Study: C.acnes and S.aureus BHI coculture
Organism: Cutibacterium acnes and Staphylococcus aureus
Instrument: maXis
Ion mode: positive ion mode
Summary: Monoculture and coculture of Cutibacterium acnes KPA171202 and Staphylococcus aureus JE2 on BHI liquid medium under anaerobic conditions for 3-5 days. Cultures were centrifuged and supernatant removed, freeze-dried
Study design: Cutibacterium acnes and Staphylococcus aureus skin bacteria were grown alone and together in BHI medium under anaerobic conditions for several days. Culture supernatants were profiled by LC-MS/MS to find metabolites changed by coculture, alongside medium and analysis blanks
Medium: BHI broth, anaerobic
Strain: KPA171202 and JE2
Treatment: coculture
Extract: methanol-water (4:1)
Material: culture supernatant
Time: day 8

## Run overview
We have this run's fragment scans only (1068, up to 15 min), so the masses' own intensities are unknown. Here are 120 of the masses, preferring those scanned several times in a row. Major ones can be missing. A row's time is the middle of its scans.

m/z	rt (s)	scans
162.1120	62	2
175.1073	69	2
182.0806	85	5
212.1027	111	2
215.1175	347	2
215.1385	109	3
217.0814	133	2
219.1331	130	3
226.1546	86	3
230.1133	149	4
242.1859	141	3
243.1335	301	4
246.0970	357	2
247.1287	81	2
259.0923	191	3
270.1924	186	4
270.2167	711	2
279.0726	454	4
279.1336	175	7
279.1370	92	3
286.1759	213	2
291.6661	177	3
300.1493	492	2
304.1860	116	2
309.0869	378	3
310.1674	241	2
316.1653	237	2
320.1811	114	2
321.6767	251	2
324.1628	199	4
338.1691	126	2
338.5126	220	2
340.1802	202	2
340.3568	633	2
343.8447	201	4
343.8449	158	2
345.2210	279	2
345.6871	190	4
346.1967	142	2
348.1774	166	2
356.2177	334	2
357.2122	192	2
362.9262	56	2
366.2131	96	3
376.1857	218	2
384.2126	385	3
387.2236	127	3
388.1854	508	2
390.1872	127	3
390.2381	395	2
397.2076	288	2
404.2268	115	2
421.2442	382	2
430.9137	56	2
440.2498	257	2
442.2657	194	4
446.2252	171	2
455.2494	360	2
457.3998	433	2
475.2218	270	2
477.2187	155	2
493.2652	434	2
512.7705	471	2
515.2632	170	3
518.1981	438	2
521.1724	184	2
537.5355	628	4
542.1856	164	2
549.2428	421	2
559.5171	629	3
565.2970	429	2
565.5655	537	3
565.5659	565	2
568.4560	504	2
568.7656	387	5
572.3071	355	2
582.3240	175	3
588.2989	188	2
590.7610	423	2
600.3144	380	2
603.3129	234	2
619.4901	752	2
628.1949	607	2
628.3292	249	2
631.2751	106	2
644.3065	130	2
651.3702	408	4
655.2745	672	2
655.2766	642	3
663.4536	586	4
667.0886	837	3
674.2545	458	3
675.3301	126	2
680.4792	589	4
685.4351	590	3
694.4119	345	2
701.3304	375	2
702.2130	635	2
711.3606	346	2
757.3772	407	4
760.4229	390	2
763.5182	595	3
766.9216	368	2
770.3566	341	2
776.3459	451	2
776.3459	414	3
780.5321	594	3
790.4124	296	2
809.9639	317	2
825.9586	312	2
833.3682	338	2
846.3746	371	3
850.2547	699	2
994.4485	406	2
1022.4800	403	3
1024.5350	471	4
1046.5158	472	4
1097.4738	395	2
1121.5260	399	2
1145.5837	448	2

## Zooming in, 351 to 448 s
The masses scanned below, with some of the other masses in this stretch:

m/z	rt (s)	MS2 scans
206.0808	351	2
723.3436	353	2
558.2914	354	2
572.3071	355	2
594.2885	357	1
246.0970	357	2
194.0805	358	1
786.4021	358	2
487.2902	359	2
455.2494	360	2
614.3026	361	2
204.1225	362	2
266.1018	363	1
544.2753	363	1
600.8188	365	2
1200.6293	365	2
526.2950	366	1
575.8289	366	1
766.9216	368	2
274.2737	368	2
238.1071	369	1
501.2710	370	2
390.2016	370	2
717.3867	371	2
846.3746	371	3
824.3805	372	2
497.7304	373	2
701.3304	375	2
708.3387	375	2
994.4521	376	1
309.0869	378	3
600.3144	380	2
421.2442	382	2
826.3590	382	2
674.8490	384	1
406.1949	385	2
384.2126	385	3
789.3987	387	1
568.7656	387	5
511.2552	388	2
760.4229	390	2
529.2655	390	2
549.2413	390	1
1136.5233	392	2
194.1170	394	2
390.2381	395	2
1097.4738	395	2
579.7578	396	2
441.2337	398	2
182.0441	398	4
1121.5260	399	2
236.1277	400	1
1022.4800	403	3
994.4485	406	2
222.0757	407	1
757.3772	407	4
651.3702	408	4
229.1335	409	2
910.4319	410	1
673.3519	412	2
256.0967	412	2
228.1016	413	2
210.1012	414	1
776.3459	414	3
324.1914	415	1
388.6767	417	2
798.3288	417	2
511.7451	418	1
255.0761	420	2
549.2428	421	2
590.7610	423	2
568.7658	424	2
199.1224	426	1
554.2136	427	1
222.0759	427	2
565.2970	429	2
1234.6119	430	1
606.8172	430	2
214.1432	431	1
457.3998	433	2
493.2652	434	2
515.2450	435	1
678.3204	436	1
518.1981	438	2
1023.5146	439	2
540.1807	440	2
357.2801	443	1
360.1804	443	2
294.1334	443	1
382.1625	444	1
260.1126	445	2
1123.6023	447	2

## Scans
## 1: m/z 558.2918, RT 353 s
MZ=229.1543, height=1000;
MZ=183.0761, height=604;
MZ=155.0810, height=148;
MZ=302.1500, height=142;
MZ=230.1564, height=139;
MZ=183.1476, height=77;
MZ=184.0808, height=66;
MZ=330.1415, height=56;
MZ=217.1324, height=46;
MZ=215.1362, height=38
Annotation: Likely formula C28H39N5O7 ([M+H]+, ion C28H40N5O7+).
Fragment ions:
155.0810 C7H11N2O2+
183.0761 C8H11N2O3+
183.1476 C10H19N2O+
217.1324 C13H17N2O+
229.1543 C11H21N2O3+

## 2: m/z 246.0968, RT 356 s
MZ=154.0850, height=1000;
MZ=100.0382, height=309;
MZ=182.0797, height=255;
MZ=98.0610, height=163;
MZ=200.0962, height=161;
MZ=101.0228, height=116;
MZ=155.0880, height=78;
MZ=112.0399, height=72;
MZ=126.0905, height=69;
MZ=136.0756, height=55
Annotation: Likely formula C10H15NO6 ([M+H]+, ion C10H16NO6+). A better scan would help confirm this.
Fragment ions:
100.0382 C4H6NO2+
101.0228 C4H5O3+
126.0905 C7H12NO+
136.0756 C8H10NO+
154.0850 C8H12NO2+ (C2H4O4 lost)
182.0797 C9H12NO3+ (CH2O2 + H2O lost)
Structure candidates for C10H15NO6 [M+H]+, most likely first:
CC(C)C(NC(=O)C(=O)CCC(=O)O)C(=O)O (in silico): 14%
2-formamido-3-oxo-2-propan-2-ylhexanedioic acid, CC(C)C(NC=O)(C(=O)O)C(=O)CCC(=O)O: 6%
not listed: 80%

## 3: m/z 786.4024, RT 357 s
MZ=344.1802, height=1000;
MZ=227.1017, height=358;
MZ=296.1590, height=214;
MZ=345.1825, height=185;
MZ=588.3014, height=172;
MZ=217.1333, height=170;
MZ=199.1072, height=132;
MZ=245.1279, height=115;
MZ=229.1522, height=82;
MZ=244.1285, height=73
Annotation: Likely formula C38H55N7O11 ([M+H]+, ion C38H56N7O11+).
Fragment ions:
199.1072 C9H15N2O3+
217.1333 C13H17N2O+
227.1017 C10H15N2O4+
245.1279 C14H17N2O2+
296.1590 C14H22N3O4+
588.3014 C29H42N5O8+

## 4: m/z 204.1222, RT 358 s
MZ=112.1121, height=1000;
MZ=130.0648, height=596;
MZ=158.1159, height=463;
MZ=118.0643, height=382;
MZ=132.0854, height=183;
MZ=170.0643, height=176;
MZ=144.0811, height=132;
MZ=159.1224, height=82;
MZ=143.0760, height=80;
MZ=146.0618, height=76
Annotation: The ion is C9H18NO4+. Class: Carboxylic acids and derivatives. A better scan would help confirm this.
Fragment ions:
112.1121 C7H14N+ (C2H4O4 lost)
118.0643 C8H8N+
158.1159 C8H16NO2+ (CH2O2 lost)

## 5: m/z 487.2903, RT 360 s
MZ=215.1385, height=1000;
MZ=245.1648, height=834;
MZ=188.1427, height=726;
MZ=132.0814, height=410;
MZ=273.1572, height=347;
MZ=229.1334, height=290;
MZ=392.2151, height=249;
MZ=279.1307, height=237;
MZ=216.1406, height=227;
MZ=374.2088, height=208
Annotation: Likely formula C26H38N4O5 ([M+H]+, ion C26H39N4O5+). A better scan would help confirm this.
Fragment ions:
188.1427 C13H18N+
215.1385 C10H19N2O3+
229.1334 C14H17N2O+
245.1648 C15H21N2O+
374.2088 C25H28NO2+
392.2151 C20H30N3O5+ (C6H9N lost)

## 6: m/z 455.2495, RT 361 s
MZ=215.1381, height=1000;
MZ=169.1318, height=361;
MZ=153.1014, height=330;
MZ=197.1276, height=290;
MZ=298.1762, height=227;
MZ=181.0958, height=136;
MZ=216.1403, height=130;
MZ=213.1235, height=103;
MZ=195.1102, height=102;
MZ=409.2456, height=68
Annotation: Tentative composition C21H35N4O7+.
Fragment ions:
153.1014 C8H13N2O+
169.1318 C9H17N2O+
181.0958 C9H13N2O2+
197.1276 C10H17N2O2+
215.1381 C10H19N2O3+
298.1762 C16H26O5+•

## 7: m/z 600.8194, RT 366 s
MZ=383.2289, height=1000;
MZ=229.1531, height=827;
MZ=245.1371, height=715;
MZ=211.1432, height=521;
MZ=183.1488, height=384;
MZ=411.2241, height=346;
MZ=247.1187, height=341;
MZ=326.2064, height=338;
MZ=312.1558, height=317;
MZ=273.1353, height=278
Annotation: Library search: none. No confident formula.

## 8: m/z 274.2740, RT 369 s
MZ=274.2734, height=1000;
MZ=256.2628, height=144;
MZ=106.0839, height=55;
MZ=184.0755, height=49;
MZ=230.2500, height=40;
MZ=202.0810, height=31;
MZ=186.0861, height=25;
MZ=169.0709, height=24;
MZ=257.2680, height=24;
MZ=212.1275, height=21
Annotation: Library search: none. No confident formula. Losses from the precursor: H2O to 256.2628.

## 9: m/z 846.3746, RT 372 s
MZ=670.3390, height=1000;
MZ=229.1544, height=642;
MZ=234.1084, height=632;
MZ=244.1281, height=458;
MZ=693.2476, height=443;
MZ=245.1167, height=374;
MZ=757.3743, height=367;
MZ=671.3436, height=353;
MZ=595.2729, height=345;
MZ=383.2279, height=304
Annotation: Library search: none. No confident formula. Losses from the precursor: C6H8O6 to 670.3390.

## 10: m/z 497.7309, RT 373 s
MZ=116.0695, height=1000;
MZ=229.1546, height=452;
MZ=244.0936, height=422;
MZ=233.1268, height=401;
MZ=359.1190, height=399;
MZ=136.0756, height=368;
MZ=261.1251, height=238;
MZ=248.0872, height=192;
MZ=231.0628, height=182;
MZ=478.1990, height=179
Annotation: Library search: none. No confident formula. Fragments with one fitting formula: 136.0756 C8H10NO+, 116.0695 C5H10NO2+. Commonly read as 136.0756 (tyrosine immonium), though other structures fit.

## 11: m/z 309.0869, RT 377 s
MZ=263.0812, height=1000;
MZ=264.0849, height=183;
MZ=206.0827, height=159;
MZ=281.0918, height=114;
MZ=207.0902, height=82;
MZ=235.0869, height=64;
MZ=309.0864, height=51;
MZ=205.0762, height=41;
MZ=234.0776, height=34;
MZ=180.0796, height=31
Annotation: Likely Flazin, O=C(O)c1cc2c([nH]c3ccccc32)c(-c2ccc(CO)o2)n1 (C17H12N2O4, [M+H]+).
Fragment ions:
206.0827 C14H10N2+•
207.0902 C14H11N2+
263.0812 C16H11N2O2+ (CH2O2 lost)
281.0918 C16H13N2O3+ (CO lost)
309.0864 C17H13N2O4+ precursor
Structure candidates for C17H12N2O4 [M+H]+, most likely first:
Flazin, O=C(O)c1cc2c([nH]c3ccccc32)c(-c2ccc(CO)o2)n1: 81%
not listed: 19%

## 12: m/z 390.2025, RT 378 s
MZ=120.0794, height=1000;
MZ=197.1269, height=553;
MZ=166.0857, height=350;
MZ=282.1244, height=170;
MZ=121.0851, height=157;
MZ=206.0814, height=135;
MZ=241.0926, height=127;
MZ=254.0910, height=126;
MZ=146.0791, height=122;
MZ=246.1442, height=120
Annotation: Likely formula C20H27N3O5 ([M+H]+, ion C20H28N3O5+).
Fragment ions:
120.0794 C8H10N+
166.0857 C9H12NO2+
197.1269 C10H17N2O2+
241.0926 C11H15NO5+•
246.1442 C10H20N3O4+
282.1244 C18H18O3+•

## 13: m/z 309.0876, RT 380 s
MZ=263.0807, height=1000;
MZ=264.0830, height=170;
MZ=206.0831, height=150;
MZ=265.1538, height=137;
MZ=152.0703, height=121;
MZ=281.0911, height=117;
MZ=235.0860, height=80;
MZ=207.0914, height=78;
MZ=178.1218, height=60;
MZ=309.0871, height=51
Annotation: Tentatively Flazin, O=C(O)c1cc2c([nH]c3ccccc32)c(-c2ccc(CO)o2)n1 (C17H12N2O4, [M+H]+). Class: Harmala alkaloids.
Fragment ions:
206.0831 C14H10N2+•
207.0914 C14H11N2+
235.0860 C15H11N2O+ (C2H2O3 lost)
263.0807 C16H11N2O2+ (CH2O2 lost)
281.0911 C16H13N2O3+ (CO lost)
309.0871 C17H13N2O4+ precursor
Structure candidates for C17H12N2O4 [M+H]+, most likely first:
Flazin, O=C(O)c1cc2c([nH]c3ccccc32)c(-c2ccc(CO)o2)n1: 60%
O=C1c2ncccc2-c2[nH]c(=O)c3cc(CO)c(CO)cc3c21: 7%
not listed: 33%

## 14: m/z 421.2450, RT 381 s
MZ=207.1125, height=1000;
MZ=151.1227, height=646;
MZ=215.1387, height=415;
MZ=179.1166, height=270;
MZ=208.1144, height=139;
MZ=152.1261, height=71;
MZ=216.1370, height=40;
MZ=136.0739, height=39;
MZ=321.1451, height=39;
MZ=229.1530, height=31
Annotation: Likely formula C21H32N4O5 ([M+H]+, ion C21H33N4O5+).
Fragment ions:
151.1227 C9H15N2+
179.1166 C10H15N2O+
207.1125 C11H15N2O2+
215.1387 C10H19N2O3+
216.1370 C14H18NO+

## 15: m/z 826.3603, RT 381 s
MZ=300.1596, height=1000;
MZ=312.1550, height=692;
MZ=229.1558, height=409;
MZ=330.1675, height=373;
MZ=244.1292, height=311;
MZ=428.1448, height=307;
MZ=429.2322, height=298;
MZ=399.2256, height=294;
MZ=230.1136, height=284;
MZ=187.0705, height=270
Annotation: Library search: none. No confident formula.

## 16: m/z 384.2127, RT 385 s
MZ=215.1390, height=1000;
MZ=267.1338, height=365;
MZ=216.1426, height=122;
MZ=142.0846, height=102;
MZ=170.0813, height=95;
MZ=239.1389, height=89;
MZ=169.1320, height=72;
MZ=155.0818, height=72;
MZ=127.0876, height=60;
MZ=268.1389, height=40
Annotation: Likely formula C18H29N3O6 ([M+H]+, ion C18H30N3O6+).
Fragment ions:
142.0846 C7H12NO2+
155.0818 C7H11N2O2+
169.1320 C9H17N2O+
170.0813 C8H12NO3+
215.1390 C10H19N2O3+
239.1389 C12H19N2O3+
267.1338 C13H19N2O4+

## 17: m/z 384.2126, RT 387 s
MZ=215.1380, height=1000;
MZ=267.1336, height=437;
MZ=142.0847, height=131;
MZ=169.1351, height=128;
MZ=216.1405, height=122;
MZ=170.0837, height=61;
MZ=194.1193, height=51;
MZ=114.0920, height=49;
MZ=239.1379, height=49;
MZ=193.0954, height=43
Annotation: Likely formula C18H29N3O6 ([M+H]+, ion C18H30N3O6+).
Fragment ions:
142.0847 C7H12NO2+
193.0954 C10H13N2O2+
215.1380 C10H19N2O3+
239.1379 C12H19N2O3+
267.1336 C13H19N2O4+

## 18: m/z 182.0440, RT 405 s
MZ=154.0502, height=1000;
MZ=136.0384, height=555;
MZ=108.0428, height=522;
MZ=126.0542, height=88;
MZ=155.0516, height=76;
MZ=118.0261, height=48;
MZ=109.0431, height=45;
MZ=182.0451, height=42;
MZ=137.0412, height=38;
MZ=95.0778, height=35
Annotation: Tentative composition C8H8NO4+. This spectrum alone may not be enough to confirm it.

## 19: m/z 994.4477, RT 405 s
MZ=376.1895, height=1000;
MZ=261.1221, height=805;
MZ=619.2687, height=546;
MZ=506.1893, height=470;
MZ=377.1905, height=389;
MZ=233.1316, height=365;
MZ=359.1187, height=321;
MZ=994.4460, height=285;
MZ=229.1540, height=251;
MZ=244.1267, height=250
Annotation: Tentative composition C47H64N9O15+.
Fragment ions:
229.1540 C11H21N2O3+
233.1316 C18H17+
244.1267 C8H16N6O3+•
261.1221 C14H17N2O3+
994.4460 C47H64N9O15+ precursor

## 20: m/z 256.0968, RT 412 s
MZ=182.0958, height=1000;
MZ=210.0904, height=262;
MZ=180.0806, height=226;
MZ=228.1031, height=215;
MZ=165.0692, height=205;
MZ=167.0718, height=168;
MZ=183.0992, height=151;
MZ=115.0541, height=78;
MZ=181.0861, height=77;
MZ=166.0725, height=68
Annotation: Tentatively O=Cc1ccc2n1C(Cc1ccccc1)C(=O)OC2 (C15H13NO3, [M+H]+).
Fragment ions:
115.0541 C9H7+
165.0692 C13H9+ (C2H5NO3 lost)
167.0718 C12H9N+•
180.0806 C13H10N+ (C2H4O3 lost)
182.0958 C13H12N+ (C2H2O3 lost)
210.0904 C14H12NO+ (CH2O2 lost)
Structure candidates for C15H13NO3 [M+H]+, most likely first:
O=Cc1ccc2n1C(Cc1ccccc1)C(=O)OC2: 62%
O=C(O)Cc1cc2c([nH]1)C(=O)c1ccccc1CC2: 4%
not listed: 34%

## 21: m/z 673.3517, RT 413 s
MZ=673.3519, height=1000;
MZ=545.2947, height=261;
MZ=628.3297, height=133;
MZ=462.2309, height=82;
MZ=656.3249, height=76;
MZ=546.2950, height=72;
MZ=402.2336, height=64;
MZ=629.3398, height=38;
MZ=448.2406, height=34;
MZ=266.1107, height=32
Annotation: Likely formula C31H50N6O9 ([M+Na]+, ion C31H50N6NaO9+).
Fragment ions:
266.1107 C10H17N3NaO4+
545.2947 C28H41N4O7+
628.3297 C30H47N5NaO8+ (CH3NO lost)
656.3249 C31H47N5NaO9+ (NH3 lost)
673.3519 C31H50N6NaO9+ precursor

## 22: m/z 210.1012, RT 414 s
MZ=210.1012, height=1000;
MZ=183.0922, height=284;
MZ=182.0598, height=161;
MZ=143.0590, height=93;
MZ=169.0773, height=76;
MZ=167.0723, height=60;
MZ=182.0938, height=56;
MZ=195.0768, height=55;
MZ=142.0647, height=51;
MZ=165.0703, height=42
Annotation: Reads as calcium adduct ion (CaC7H19N2ONa+).

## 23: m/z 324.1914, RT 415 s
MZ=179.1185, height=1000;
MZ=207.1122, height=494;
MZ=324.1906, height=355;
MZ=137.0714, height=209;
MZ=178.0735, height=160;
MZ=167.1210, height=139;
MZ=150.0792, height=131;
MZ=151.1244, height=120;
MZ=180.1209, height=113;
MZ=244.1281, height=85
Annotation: The ion is C16H26N3O4+. A better scan would help confirm this.

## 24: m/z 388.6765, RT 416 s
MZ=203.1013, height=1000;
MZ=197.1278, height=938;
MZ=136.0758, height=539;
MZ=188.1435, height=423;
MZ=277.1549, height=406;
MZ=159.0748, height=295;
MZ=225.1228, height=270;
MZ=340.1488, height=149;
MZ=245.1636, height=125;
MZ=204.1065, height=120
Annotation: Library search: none. No confident formula. Fragments with one fitting formula: 136.0758 C8H10NO+. Commonly read as 136.0758 (tyrosine immonium), though other structures fit.

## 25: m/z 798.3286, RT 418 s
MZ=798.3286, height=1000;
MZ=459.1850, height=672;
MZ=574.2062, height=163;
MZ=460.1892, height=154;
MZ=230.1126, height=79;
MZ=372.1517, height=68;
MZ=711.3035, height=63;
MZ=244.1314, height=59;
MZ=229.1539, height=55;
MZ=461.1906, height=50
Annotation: Likely formula C35H49N7O13 ([M+Na]+, ion C35H49N7NaO13+). Class: Polypeptides. This ion alone may not settle the call.
Fragment ions:
229.1539 C11H21N2O3+
230.1126 C9H16N3O4+
244.1314 C15H18NO2+
798.3286 C35H49N7NaO13+ precursor

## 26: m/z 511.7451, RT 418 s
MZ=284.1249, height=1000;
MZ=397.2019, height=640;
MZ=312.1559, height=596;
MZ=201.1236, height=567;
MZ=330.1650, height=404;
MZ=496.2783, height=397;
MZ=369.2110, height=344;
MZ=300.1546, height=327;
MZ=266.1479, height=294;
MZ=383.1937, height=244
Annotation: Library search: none. No confident formula.

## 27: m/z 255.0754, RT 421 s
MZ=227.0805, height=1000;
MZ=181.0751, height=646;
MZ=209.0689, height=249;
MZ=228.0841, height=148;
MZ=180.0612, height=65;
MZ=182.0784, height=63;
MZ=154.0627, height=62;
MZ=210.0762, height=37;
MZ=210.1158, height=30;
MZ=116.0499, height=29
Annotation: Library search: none. Ranked ion formulas (unconfirmed): C14H11N2O3+, score 0.78. The first would be C14H10N2O3 as [M+H]+. Under C14H11N2O3+: fragment formulas: 227.0805 C13H11N2O2+, 181.0751 C12H9N2+. Losses from the precursor: CO to 227.0805, CH2O2 to 209.0689, C2H2O3 to 181.0751.

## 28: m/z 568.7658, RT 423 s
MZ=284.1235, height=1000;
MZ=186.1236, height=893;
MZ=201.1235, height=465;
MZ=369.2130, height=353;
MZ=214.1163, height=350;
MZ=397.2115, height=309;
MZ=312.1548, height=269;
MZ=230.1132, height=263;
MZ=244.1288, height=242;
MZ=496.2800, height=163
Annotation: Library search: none. No confident formula.

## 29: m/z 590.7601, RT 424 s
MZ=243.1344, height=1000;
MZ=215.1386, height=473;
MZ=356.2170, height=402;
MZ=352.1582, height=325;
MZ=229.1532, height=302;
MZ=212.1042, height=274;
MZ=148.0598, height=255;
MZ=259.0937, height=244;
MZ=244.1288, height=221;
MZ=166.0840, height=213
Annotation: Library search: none. No confident formula. Fragments with one fitting formula: 148.0598 C5H10NO4+.

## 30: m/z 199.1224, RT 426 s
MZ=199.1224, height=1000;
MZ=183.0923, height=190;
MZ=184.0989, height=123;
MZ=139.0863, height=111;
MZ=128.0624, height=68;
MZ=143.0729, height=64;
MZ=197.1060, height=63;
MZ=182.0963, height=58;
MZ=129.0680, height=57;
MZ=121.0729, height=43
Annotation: The ion is C13H15N2+. A better scan would help confirm this.

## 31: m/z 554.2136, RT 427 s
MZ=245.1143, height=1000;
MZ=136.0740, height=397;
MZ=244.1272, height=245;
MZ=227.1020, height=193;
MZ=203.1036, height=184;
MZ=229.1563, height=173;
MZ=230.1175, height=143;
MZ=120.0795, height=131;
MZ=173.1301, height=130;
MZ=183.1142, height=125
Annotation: Tentative composition C29H36N3O4S2+.
Fragment ions:
120.0795 C8H10N+
203.1036 C11H13N3O+•
227.1020 C10H15N2O4+
229.1563 C14H19N3+•
230.1175 C14H16NO2+
245.1143 C13H15N3O2+•
Structure candidates for C29H35N3O4S2 [M+H]+, most likely first:
CC(C)(C)OC(=O)CC1CCC(c2ccc(C(=O)Nc3nnc(CS(=O)Cc4ccccc4)s3)cc2)CC1: 13%
CS(=O)C(c1ccccc1)c1nnc(NC(=O)c2ccc(C3CCC(CC(=O)OC(C)(C)C)CC3)cc2)s1: 3%
not listed: 84%

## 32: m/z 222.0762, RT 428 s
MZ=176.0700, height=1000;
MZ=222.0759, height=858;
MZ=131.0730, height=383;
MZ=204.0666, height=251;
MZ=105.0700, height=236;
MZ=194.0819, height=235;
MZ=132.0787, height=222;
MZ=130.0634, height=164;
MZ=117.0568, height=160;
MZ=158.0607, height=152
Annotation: Tentative composition C11H12NO4+. This spectrum alone may not be enough to confirm it.
Fragment ions:
105.0700 C8H9+
117.0568 C8H7N+•
131.0730 C9H9N+•
176.0700 C10H10NO2+ (CH2O2 lost)
222.0759 C11H12NO4+ precursor

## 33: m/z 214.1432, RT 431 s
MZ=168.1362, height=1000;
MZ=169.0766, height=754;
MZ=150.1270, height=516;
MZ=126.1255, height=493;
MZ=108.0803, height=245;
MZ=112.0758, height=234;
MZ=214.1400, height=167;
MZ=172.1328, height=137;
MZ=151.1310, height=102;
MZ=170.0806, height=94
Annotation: Tentative composition C11H20NO3+. This spectrum alone may not be enough to confirm it.

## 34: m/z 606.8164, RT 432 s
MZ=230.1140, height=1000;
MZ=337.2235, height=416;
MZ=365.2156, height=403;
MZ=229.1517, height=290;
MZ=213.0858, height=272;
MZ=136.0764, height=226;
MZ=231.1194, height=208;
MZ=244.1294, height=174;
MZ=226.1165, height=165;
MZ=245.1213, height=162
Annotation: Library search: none. No confident formula.

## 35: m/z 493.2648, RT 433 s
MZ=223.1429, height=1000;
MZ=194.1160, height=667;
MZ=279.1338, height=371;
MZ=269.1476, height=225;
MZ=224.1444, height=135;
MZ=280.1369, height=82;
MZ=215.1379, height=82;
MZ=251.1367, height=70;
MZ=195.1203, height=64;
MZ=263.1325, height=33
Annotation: Likely formula C24H36N4O7 ([M+H]+, ion C24H37N4O7+).
Fragment ions:
194.1160 C11H16NO2+
215.1379 C10H19N2O3+
223.1429 C12H19N2O2+
269.1476 C13H21N2O4+
279.1338 C14H19N2O4+

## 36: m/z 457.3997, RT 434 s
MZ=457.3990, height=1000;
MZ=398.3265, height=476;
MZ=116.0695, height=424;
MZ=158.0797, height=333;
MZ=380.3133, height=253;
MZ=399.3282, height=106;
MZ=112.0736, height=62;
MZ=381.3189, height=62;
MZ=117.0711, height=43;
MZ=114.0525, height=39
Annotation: The ion is C26H53N2O4+. A better scan would help confirm this.
Fragment ions:
116.0695 C5H10NO2+
158.0797 C7H12NO3+
380.3133 C23H42NO3+
398.3265 C23H44NO4+ (C3H9N lost)
457.3990 C26H53N2O4+ precursor

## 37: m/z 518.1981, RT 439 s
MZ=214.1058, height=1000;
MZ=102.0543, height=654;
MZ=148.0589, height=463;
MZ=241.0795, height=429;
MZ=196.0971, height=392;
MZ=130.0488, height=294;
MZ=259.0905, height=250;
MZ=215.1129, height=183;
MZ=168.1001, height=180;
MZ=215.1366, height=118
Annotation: Tentative composition C21H32N3O12+.
Fragment ions:
102.0543 C4H8NO2+
130.0488 C5H8NO3+
148.0589 C5H10NO4+
168.1001 C9H14NO2+
214.1058 C10H16NO4+
259.0905 C10H15N2O6+
Structure candidates for C21H31N3O12 [M+H]+, most likely first:
CCC(C)C(NC(=O)C(=O)CCC(=O)O)C(=O)NC(CCC(=O)O)C(=O)NC(CCC(=O)O)C(=O)O (in silico): 5%
CC(C)CC(NC(=O)C(=O)CCC(=O)O)C(=O)NC(CCC(=O)O)C(=O)NC(CCC(=O)O)C(=O)O (in silico): 5%
not listed: 90%

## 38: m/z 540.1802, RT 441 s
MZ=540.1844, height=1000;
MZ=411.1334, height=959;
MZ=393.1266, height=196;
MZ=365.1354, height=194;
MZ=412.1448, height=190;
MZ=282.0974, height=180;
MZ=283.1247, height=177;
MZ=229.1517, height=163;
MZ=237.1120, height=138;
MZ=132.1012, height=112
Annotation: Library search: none. No confident formula. Fragments with one fitting formula: 132.1012 C6H14NO2+.

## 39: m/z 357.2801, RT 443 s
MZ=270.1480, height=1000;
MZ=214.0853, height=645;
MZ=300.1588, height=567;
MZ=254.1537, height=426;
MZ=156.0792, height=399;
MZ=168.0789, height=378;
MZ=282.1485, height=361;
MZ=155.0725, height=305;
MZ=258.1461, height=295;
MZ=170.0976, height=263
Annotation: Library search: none. No confident formula.

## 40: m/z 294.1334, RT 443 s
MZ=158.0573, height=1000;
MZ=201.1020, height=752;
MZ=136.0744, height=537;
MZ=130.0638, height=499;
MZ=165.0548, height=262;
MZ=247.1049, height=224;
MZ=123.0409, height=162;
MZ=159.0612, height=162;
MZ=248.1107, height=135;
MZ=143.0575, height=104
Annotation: Tentative composition C15H20NO5+. A better scan would help confirm this.
Fragment ions:
130.0638 C9H8N+
136.0744 C8H10NO+
165.0548 C9H9O3+

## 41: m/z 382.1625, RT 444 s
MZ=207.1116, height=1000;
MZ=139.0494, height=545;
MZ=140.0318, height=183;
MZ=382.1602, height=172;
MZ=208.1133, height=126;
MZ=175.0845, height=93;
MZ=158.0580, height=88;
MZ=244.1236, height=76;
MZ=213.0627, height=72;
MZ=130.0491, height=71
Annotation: The ion is C20H25NNaO5+. This ion alone may not settle the call.

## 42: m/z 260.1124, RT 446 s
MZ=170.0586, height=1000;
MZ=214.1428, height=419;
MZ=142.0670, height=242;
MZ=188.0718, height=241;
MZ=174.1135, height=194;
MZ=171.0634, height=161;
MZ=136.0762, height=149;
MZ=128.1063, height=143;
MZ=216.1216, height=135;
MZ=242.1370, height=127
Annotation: Tentative composition C11H18NO6+.

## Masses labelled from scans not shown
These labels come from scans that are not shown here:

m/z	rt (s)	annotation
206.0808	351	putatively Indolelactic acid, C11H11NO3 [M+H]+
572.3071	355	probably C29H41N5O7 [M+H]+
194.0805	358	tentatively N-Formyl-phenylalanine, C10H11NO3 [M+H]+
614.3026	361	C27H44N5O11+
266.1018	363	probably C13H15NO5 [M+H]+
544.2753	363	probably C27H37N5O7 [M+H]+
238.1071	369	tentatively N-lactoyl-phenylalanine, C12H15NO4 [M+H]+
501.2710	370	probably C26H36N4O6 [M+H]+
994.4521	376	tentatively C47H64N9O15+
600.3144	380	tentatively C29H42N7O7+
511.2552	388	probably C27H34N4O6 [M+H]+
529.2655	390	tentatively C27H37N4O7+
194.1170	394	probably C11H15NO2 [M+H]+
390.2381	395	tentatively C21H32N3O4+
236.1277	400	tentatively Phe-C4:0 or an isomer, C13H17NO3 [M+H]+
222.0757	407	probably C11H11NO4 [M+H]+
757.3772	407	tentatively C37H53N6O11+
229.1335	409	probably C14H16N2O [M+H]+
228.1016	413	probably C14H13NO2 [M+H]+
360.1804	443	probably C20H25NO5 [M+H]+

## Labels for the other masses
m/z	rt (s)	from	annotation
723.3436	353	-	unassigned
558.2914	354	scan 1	probably C28H39N5O7 [M+H]+
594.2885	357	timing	probably [M+Na]+ of the molecule that gives 572.3071 (C29H41N5O7)
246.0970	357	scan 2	probably C10H15NO6 [M+H]+
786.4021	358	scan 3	probably C38H55N7O11 [M+H]+
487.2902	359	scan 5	probably C26H38N4O5 [M+H]+
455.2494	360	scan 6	tentatively C21H35N4O7+
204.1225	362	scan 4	probably C9H18NO4+
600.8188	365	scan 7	unassigned
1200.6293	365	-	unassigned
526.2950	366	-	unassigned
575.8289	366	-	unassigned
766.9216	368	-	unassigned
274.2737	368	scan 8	unassigned
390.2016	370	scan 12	probably C20H27N3O5 [M+H]+
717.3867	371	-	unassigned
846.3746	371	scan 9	unassigned
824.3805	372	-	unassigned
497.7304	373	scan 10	unassigned
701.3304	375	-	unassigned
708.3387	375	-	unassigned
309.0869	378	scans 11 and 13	likely Flazin, C17H12N2O4 [M+H]+
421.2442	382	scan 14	probably C21H32N4O5 [M+H]+
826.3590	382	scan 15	unassigned
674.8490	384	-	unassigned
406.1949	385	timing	probably [M+Na]+ of the molecule that gives 384.2126 (C18H29N3O6)
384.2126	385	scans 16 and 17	probably C18H29N3O6 [M+H]+
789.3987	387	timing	probably [2M+Na]+ of the molecule that gives 384.2126 (C18H29N3O6)
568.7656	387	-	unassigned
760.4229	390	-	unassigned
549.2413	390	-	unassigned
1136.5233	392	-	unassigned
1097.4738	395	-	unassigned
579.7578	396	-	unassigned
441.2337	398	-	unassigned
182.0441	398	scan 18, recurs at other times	tentatively C8H8NO4+ (perhaps background, or a peak's tail)
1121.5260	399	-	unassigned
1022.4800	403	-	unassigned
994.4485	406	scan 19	tentatively C47H64N9O15+
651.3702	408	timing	probably [M+H]+ of the molecule that gives 673.3519 (C31H50N6O9)
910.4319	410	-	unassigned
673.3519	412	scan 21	probably C31H50N6O9 [M+Na]+
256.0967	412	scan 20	tentatively O=Cc1ccc2n1C(Cc1ccccc1)C(=O)OC2, C15H13NO3 [M+H]+
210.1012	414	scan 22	probably a calcium adduct ion
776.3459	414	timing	probably [M+H]+ of the molecule that gives 798.3288 (C35H49N7O13)
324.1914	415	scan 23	probably C16H26N3O4+
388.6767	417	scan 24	unassigned
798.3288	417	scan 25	probably C35H49N7O13 [M+Na]+
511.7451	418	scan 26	unassigned
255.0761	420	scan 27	unassigned
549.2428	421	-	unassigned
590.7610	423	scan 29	unassigned
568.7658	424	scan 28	unassigned
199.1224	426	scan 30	probably C13H15N2+
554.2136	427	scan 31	tentatively C29H36N3O4S2+
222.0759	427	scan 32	tentatively C11H12NO4+
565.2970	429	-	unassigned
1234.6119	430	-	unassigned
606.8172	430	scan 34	unassigned
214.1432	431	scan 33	tentatively C11H20NO3+
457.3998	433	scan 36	probably C26H53N2O4+
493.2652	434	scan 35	probably C24H36N4O7 [M+H]+
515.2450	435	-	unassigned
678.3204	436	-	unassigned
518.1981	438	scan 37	tentatively C21H32N3O12+
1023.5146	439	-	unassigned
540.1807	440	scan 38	unassigned
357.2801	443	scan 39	unassigned
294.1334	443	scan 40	tentatively C15H20NO5+
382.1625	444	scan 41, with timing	probably [M+Na]+ of the molecule that gives 360.1804 (C20H25NO5)
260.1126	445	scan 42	tentatively C11H18NO6+
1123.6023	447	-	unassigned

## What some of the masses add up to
- At 355 s, 2 masses probably come from one molecule, C29H41N5O7: 572.3071 [M+H]+ and 594.2885 [M+Na]+.
- At 385 s, 3 masses probably come from one molecule, C18H29N3O6: 384.2126 [M+H]+, 406.1949 [M+Na]+ and 789.3987 [2M+Na]+.
- At 412 s, 2 masses probably come from one molecule, C31H50N6O9: 673.3519 [M+Na]+ and 651.3702 [M+H]+.
- At 417 s, 2 masses probably come from one molecule, C35H49N7O13: 798.3288 [M+Na]+ and 776.3459 [M+H]+.
- At 443 s, 2 masses probably come from one molecule, C20H25NO5: 360.1804 [M+H]+ and 382.1625 [M+Na]+.